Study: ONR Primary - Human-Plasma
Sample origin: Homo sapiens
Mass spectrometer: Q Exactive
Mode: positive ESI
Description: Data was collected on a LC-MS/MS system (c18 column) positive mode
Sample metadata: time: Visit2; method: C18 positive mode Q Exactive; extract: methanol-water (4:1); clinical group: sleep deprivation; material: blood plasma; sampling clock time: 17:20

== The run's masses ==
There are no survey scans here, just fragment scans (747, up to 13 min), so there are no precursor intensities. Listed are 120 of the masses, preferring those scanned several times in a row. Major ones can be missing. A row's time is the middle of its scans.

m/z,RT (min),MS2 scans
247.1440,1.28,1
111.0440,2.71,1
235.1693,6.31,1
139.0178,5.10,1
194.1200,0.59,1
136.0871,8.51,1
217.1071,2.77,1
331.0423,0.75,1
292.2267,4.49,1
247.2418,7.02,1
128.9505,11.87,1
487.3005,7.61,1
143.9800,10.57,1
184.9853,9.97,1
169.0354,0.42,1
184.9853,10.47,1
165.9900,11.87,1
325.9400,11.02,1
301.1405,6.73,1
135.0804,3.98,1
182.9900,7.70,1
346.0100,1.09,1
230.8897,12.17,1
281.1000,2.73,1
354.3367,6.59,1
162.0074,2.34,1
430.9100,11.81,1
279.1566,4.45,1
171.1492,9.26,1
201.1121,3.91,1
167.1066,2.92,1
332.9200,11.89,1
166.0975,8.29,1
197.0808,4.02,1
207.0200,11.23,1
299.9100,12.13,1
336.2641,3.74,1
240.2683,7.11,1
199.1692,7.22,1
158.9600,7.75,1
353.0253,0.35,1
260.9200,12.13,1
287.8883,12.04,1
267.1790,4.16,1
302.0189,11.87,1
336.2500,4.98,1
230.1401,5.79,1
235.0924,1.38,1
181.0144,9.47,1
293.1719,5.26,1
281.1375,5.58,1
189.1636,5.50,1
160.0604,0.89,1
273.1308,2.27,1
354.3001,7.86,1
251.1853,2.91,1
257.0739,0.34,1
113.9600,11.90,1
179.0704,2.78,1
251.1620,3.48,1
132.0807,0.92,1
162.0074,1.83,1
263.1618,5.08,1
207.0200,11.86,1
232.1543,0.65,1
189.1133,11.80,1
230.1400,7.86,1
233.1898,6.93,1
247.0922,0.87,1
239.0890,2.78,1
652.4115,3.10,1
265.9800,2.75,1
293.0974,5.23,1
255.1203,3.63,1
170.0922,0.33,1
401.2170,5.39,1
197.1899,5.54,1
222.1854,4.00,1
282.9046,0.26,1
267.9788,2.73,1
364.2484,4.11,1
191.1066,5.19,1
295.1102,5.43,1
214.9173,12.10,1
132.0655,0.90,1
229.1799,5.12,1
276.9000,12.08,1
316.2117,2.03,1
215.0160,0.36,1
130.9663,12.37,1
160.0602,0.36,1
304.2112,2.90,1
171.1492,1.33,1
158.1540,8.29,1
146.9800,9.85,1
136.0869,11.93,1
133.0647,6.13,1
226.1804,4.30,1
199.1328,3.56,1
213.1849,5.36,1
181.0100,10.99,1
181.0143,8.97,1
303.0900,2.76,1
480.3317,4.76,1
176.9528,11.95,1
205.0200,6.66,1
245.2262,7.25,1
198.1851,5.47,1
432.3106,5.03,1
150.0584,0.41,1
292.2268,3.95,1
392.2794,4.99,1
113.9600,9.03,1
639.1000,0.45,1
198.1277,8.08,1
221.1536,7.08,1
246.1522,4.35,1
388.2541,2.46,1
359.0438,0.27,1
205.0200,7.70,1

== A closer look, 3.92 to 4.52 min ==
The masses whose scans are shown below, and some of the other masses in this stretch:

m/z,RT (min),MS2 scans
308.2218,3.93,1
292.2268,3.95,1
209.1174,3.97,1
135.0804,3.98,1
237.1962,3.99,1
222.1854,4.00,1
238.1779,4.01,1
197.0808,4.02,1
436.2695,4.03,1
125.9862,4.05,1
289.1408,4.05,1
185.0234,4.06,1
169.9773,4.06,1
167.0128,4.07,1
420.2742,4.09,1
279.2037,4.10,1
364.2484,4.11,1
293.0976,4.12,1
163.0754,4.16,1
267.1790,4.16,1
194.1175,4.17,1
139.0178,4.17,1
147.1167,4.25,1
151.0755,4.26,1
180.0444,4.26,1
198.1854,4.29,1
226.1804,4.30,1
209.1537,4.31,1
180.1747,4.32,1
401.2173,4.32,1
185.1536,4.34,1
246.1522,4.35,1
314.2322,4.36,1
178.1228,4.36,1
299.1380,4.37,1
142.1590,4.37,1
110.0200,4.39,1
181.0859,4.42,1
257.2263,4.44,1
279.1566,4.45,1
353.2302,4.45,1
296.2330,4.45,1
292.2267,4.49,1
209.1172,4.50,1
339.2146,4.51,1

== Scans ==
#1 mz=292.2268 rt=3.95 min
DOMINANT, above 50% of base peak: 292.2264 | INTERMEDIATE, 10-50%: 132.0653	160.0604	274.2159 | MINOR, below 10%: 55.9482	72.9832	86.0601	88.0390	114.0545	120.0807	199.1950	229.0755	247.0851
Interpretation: Tentative composition C18H30NO2+.

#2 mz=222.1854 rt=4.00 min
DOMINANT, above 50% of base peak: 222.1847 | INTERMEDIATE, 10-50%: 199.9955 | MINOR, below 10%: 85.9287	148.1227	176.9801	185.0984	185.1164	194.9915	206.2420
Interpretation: Tentative composition C14H24NO+.

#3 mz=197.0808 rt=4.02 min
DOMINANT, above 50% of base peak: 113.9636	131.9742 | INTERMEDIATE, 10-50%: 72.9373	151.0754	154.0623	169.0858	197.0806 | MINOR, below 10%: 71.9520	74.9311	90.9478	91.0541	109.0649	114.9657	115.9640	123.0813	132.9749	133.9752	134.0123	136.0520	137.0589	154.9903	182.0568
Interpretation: Ion C10H13O4+, likely [M+H]+ of C10H12O4; structure open. Much of the strong signal is not assigned to this ion.

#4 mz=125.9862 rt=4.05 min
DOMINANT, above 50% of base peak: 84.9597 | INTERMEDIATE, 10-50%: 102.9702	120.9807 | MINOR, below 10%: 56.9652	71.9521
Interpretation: Likely calcium adduct ion: CaC3H4NO2+. (p = 0.65)

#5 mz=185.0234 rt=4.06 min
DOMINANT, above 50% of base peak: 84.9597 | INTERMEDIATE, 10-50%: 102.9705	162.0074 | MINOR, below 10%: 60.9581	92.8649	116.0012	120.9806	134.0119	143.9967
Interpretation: Likely calcium adduct ion: CaC5H9N2O3+. (p = 0.93)

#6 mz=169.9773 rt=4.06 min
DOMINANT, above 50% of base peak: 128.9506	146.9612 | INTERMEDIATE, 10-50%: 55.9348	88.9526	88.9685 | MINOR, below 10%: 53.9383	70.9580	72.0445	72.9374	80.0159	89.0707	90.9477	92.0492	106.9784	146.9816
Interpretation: Likely inorganic or metal-containing ion. (p = 0.80)

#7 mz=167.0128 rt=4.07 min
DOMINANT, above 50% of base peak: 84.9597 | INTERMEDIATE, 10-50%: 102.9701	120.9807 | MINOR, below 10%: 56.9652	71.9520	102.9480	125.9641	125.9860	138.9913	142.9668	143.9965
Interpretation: Likely inorganic or metal-containing ion. (p = 0.80)

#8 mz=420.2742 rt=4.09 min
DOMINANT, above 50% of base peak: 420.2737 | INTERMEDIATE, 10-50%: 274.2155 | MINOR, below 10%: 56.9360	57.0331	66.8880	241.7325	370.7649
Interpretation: Ion C24H38NO5+, likely [M+H]+ of C24H37NO5; structure open. (p = 0.70).
Peak assignments: 57.0331 = C3H5O+; 274.2155 = C18H28NO+; 420.2737 = C24H38NO5+ (precursor)

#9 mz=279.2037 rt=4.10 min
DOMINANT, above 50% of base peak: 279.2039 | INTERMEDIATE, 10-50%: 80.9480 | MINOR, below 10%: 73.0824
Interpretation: Tentative composition C14H28N2NaO2+. This ion alone may not settle the call.

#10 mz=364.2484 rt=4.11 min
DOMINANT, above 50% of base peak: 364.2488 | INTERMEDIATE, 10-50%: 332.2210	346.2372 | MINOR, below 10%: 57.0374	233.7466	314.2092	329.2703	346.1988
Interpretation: Ion formula C21H34NO4+; adduct and structure open. This scan alone may not settle the call. (p = 0.96).
Peak assignments: 332.2210 = C20H30NO3+; 346.2372 = C21H32NO3+; 364.2488 = C21H34NO4+ (precursor)
Ranked candidates for C21H33NO4 [M+H]+: Cardiopetalidine, CCN1CC2(C)CCC(O)C34C5CC6CCC(O)(C5C6O)C(O)(CC23)C14 0.11; COc1cc2c(cc1OCCCO)CCN1CC(CC(C)C)C(O)CC21 0.05; CCN1CC2(C)CCC(O)C34C1C(CC23)C1(O)CC2(OC)CC4C21CO 0.05; CCN1CC2(C)CCC(O)C34C5CC6C(O)CC(O)(C(CC23)C14)C5C6O 0.04; other 0.75

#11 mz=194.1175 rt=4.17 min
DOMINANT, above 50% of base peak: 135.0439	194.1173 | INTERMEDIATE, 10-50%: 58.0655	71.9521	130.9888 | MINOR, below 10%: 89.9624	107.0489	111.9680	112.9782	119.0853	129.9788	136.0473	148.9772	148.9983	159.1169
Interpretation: Ion C11H16NO2+, likely [M]+ of C11H16NO2; structure open. (p = 0.81).
Peak assignments: 58.0655 = C3H8N+; 107.0489 = C7H7O+; 135.0439 = C8H7O2+; 194.1173 = C11H16NO2+ (precursor)
Ranked candidates for C11H16NO2 [M]+: (4-carboxyphenyl)methyl-trimethylazanium, C[N+](C)(C)Cc1ccc(C(=O)O)cc1 0.48; (3-carboxyphenyl)methyl-trimethylazanium, C[N+](C)(C)Cc1cccc(C(=O)O)c1 0.03; other 0.49

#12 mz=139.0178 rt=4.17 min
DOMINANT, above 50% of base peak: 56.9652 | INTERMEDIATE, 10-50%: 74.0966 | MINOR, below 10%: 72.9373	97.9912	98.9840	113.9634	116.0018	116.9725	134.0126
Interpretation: Likely inorganic or metal-containing ion. (p = 0.80)

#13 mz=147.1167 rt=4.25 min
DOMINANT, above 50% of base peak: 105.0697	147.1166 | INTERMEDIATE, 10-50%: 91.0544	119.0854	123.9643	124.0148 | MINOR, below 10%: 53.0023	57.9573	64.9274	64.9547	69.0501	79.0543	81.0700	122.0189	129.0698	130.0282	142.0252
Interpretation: Tentative composition C11H15+. This scan alone may not settle the call. (p = 0.87).
Peak assignments: 79.0543 = C6H7+; 81.0700 = C6H9+; 91.0544 = C7H7+; 105.0697 = C8H9+; 119.0854 = C9H11+; 147.1166 = C11H15+ (precursor)

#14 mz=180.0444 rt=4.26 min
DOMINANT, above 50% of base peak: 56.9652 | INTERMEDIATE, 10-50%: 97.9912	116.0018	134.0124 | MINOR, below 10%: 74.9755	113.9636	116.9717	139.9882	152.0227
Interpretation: Likely calcium adduct ion: CaC6H10N3O+. (p = 0.52)

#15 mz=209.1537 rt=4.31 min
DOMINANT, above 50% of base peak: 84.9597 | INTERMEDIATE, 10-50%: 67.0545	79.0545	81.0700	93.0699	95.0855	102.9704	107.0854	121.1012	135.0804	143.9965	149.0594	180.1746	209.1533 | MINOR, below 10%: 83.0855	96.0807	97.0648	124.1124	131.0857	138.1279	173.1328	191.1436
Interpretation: Ion formula C13H21O2+; adduct and structure open. (p = 0.99).
Peak assignments: 67.0545 = C5H7+; 79.0545 = C6H7+; 81.0700 = C6H9+; 83.0855 = C6H11+; 93.0699 = C7H9+; 95.0855 = C7H11+; 97.0648 = C6H9O+; 107.0854 = C8H11+; 121.1012 = C9H13+; 131.0857 = C10H11+; 135.0804 = C9H11O+; 173.1328 = C13H17+; 191.1436 = C13H19O+; 209.1533 = C13H21O2+ (precursor)

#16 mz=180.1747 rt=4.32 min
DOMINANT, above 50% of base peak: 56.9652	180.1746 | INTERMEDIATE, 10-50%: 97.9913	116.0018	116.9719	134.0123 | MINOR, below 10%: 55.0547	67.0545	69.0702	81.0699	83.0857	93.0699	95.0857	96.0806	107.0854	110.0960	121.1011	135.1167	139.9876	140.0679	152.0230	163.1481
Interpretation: Ion formula C12H22N+; adduct and structure open. May be an in-source fragment. Much of the strong signal is not assigned to this ion.

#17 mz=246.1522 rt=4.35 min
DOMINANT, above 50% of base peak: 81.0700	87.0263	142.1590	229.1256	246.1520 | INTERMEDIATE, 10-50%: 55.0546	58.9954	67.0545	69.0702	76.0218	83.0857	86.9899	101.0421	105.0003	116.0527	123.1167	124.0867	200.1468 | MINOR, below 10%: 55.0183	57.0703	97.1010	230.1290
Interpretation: [M+H]+ of C12H23NO2S, probably 2-octyl-1,3-thiazolidine-4-carboxylic acid, CCCCCCCCC1NC(C(=O)O)CS1. (p = 0.70).
Peak assignments: 55.0183 = C3H3O+; 55.0546 = C4H7+; 57.0703 = C4H9+ from *CCCC; 58.9954 = C2H3S+; 67.0545 = C5H7+; 69.0702 = C5H9+; 76.0218 = C2H6NS+; 81.0700 = C6H9+; 83.0857 = C6H11+; 86.9899 = C3H3OS+; 87.0263 = C4H7S+; 97.1010 = C7H13+; 101.0421 = C5H9S+; 105.0003 = C3H5O2S+; 116.0527 = C5H10NS+; 123.1167 = C9H15+; 142.1590 = C9H20N+; 200.1468 = C11H22NS+; 229.1256 = C12H21O2S+; 246.1520 = C12H24NO2S+ (precursor)
Ranked candidates for C12H23NO2S [M+H]+: 2-octyl-1,3-thiazolidine-4-carboxylic acid, CCCCCCCCC1NC(C(=O)O)CS1 0.70; other 0.30

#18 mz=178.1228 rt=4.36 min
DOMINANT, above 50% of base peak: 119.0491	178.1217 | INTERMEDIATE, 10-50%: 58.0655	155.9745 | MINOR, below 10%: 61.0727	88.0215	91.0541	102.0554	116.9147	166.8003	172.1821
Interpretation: Ion C11H16NO+, likely [M]+ of C11H16NO; structure open. This scan alone may not settle the call. (p = 0.82).
Peak assignments: 58.0655 = C3H8N+; 91.0541 = C7H7+; 119.0491 = C8H7O+; 178.1217 = C11H16NO+ (precursor)
Ranked candidates for C11H16NO [M]+: (2-formylphenyl)methyl-trimethylazanium, C[N+](C)(C)Cc1ccccc1C=O 0.31; trimethyl(phenacyl)azanium, C[N+](C)(C)CC(=O)c1ccccc1 0.12; (3-formylphenyl)methyl-trimethylazanium, C[N+](C)(C)Cc1cccc(C=O)c1 0.11; (4-formylphenyl)methyl-trimethylazanium, C[N+](C)(C)Cc1ccc(C=O)cc1 0.09; other 0.37

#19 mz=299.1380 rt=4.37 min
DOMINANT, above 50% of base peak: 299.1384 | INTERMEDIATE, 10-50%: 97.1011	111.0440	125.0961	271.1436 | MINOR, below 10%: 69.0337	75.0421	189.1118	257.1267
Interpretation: Tentative composition C17H19N2O3+. (p = 0.57).
Peak assignments: 69.0337 = C4H5O+; 97.1011 = C7H13+; 111.0440 = C6H7O2+; 125.0961 = C8H13O+; 271.1436 = C16H19N2O2+; 299.1384 = C17H19N2O3+ (precursor)

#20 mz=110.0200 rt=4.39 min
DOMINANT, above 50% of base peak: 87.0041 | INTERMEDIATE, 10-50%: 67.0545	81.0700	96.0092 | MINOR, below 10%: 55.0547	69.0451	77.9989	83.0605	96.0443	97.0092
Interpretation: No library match. No formula scored well.

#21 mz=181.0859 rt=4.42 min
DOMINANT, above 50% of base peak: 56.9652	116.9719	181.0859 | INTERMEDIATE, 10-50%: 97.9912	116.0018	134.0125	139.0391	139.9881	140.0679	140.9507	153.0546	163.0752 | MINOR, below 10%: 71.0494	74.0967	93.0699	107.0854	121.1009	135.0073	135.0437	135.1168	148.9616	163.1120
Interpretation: Ion C10H13O3+, likely [M+H]+ of C10H12O3; structure open. Much of the strong signal is not assigned to this ion.

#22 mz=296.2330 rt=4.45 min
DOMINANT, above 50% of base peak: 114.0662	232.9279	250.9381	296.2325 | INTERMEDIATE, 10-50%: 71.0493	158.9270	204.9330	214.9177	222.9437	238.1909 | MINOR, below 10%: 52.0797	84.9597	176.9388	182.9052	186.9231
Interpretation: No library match. No formula scored well. Small ions: 114.0662 C4H8N3O+, 71.0493 C4H7O+.

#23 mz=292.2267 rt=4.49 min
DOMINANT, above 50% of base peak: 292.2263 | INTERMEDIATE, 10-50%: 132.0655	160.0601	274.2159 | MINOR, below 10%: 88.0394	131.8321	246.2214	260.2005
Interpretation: Ion formula C18H30NO2+; adduct and structure open. This scan alone may not settle the call.

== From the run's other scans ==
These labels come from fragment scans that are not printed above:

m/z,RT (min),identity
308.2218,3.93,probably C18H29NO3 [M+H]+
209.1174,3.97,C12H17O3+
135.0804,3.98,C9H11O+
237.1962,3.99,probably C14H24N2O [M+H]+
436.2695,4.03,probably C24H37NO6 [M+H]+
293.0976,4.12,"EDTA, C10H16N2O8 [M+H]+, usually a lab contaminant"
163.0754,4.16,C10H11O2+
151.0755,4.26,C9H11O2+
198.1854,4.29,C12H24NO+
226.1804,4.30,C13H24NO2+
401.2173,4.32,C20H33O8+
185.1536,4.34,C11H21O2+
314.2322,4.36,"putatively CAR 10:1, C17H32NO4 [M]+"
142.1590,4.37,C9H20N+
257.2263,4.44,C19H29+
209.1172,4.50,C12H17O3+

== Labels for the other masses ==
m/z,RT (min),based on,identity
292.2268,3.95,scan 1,tentatively C18H30NO2+
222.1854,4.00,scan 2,tentatively C14H24NO+
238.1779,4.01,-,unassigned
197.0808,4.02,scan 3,probably C10H12O4 [M+H]+ (the spectrum may be mixed)
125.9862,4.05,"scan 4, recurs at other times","probably a calcium adduct ion (perhaps background, or a peak's tail)"
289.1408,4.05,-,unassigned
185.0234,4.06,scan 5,probably a calcium adduct ion
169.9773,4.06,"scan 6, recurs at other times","probably an inorganic or metal-containing ion (perhaps background, or a peak's tail)"
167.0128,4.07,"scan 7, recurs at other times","probably an inorganic or metal-containing ion (perhaps background, or a peak's tail)"
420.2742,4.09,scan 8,probably C24H37NO5 [M+H]+
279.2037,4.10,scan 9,tentatively C14H28N2NaO2+
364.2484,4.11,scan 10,probably C21H34NO4+
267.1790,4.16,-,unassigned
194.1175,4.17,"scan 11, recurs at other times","probably C11H16NO2 [M]+ (perhaps background, or a peak's tail)"
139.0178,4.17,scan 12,probably an inorganic or metal-containing ion
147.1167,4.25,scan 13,tentatively C11H15+
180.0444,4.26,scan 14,probably a calcium adduct ion
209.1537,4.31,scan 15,C13H21O2+
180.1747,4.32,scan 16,probably C12H22N+ (the spectrum may be mixed)
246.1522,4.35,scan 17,"likely 2-octyl-1,3-thiazolidine-4-carboxylic acid, C12H23NO2S [M+H]+"
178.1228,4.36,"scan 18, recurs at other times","probably C11H16NO [M]+ (perhaps background, or a peak's tail)"
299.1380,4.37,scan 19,tentatively C17H19N2O3+
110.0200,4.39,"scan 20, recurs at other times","unassigned (perhaps background, or a peak's tail)"
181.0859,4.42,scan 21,probably C10H12O3 [M+H]+ (the spectrum may be mixed)
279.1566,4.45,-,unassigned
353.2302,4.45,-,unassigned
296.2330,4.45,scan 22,unassigned
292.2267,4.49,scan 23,probably C18H30NO2+
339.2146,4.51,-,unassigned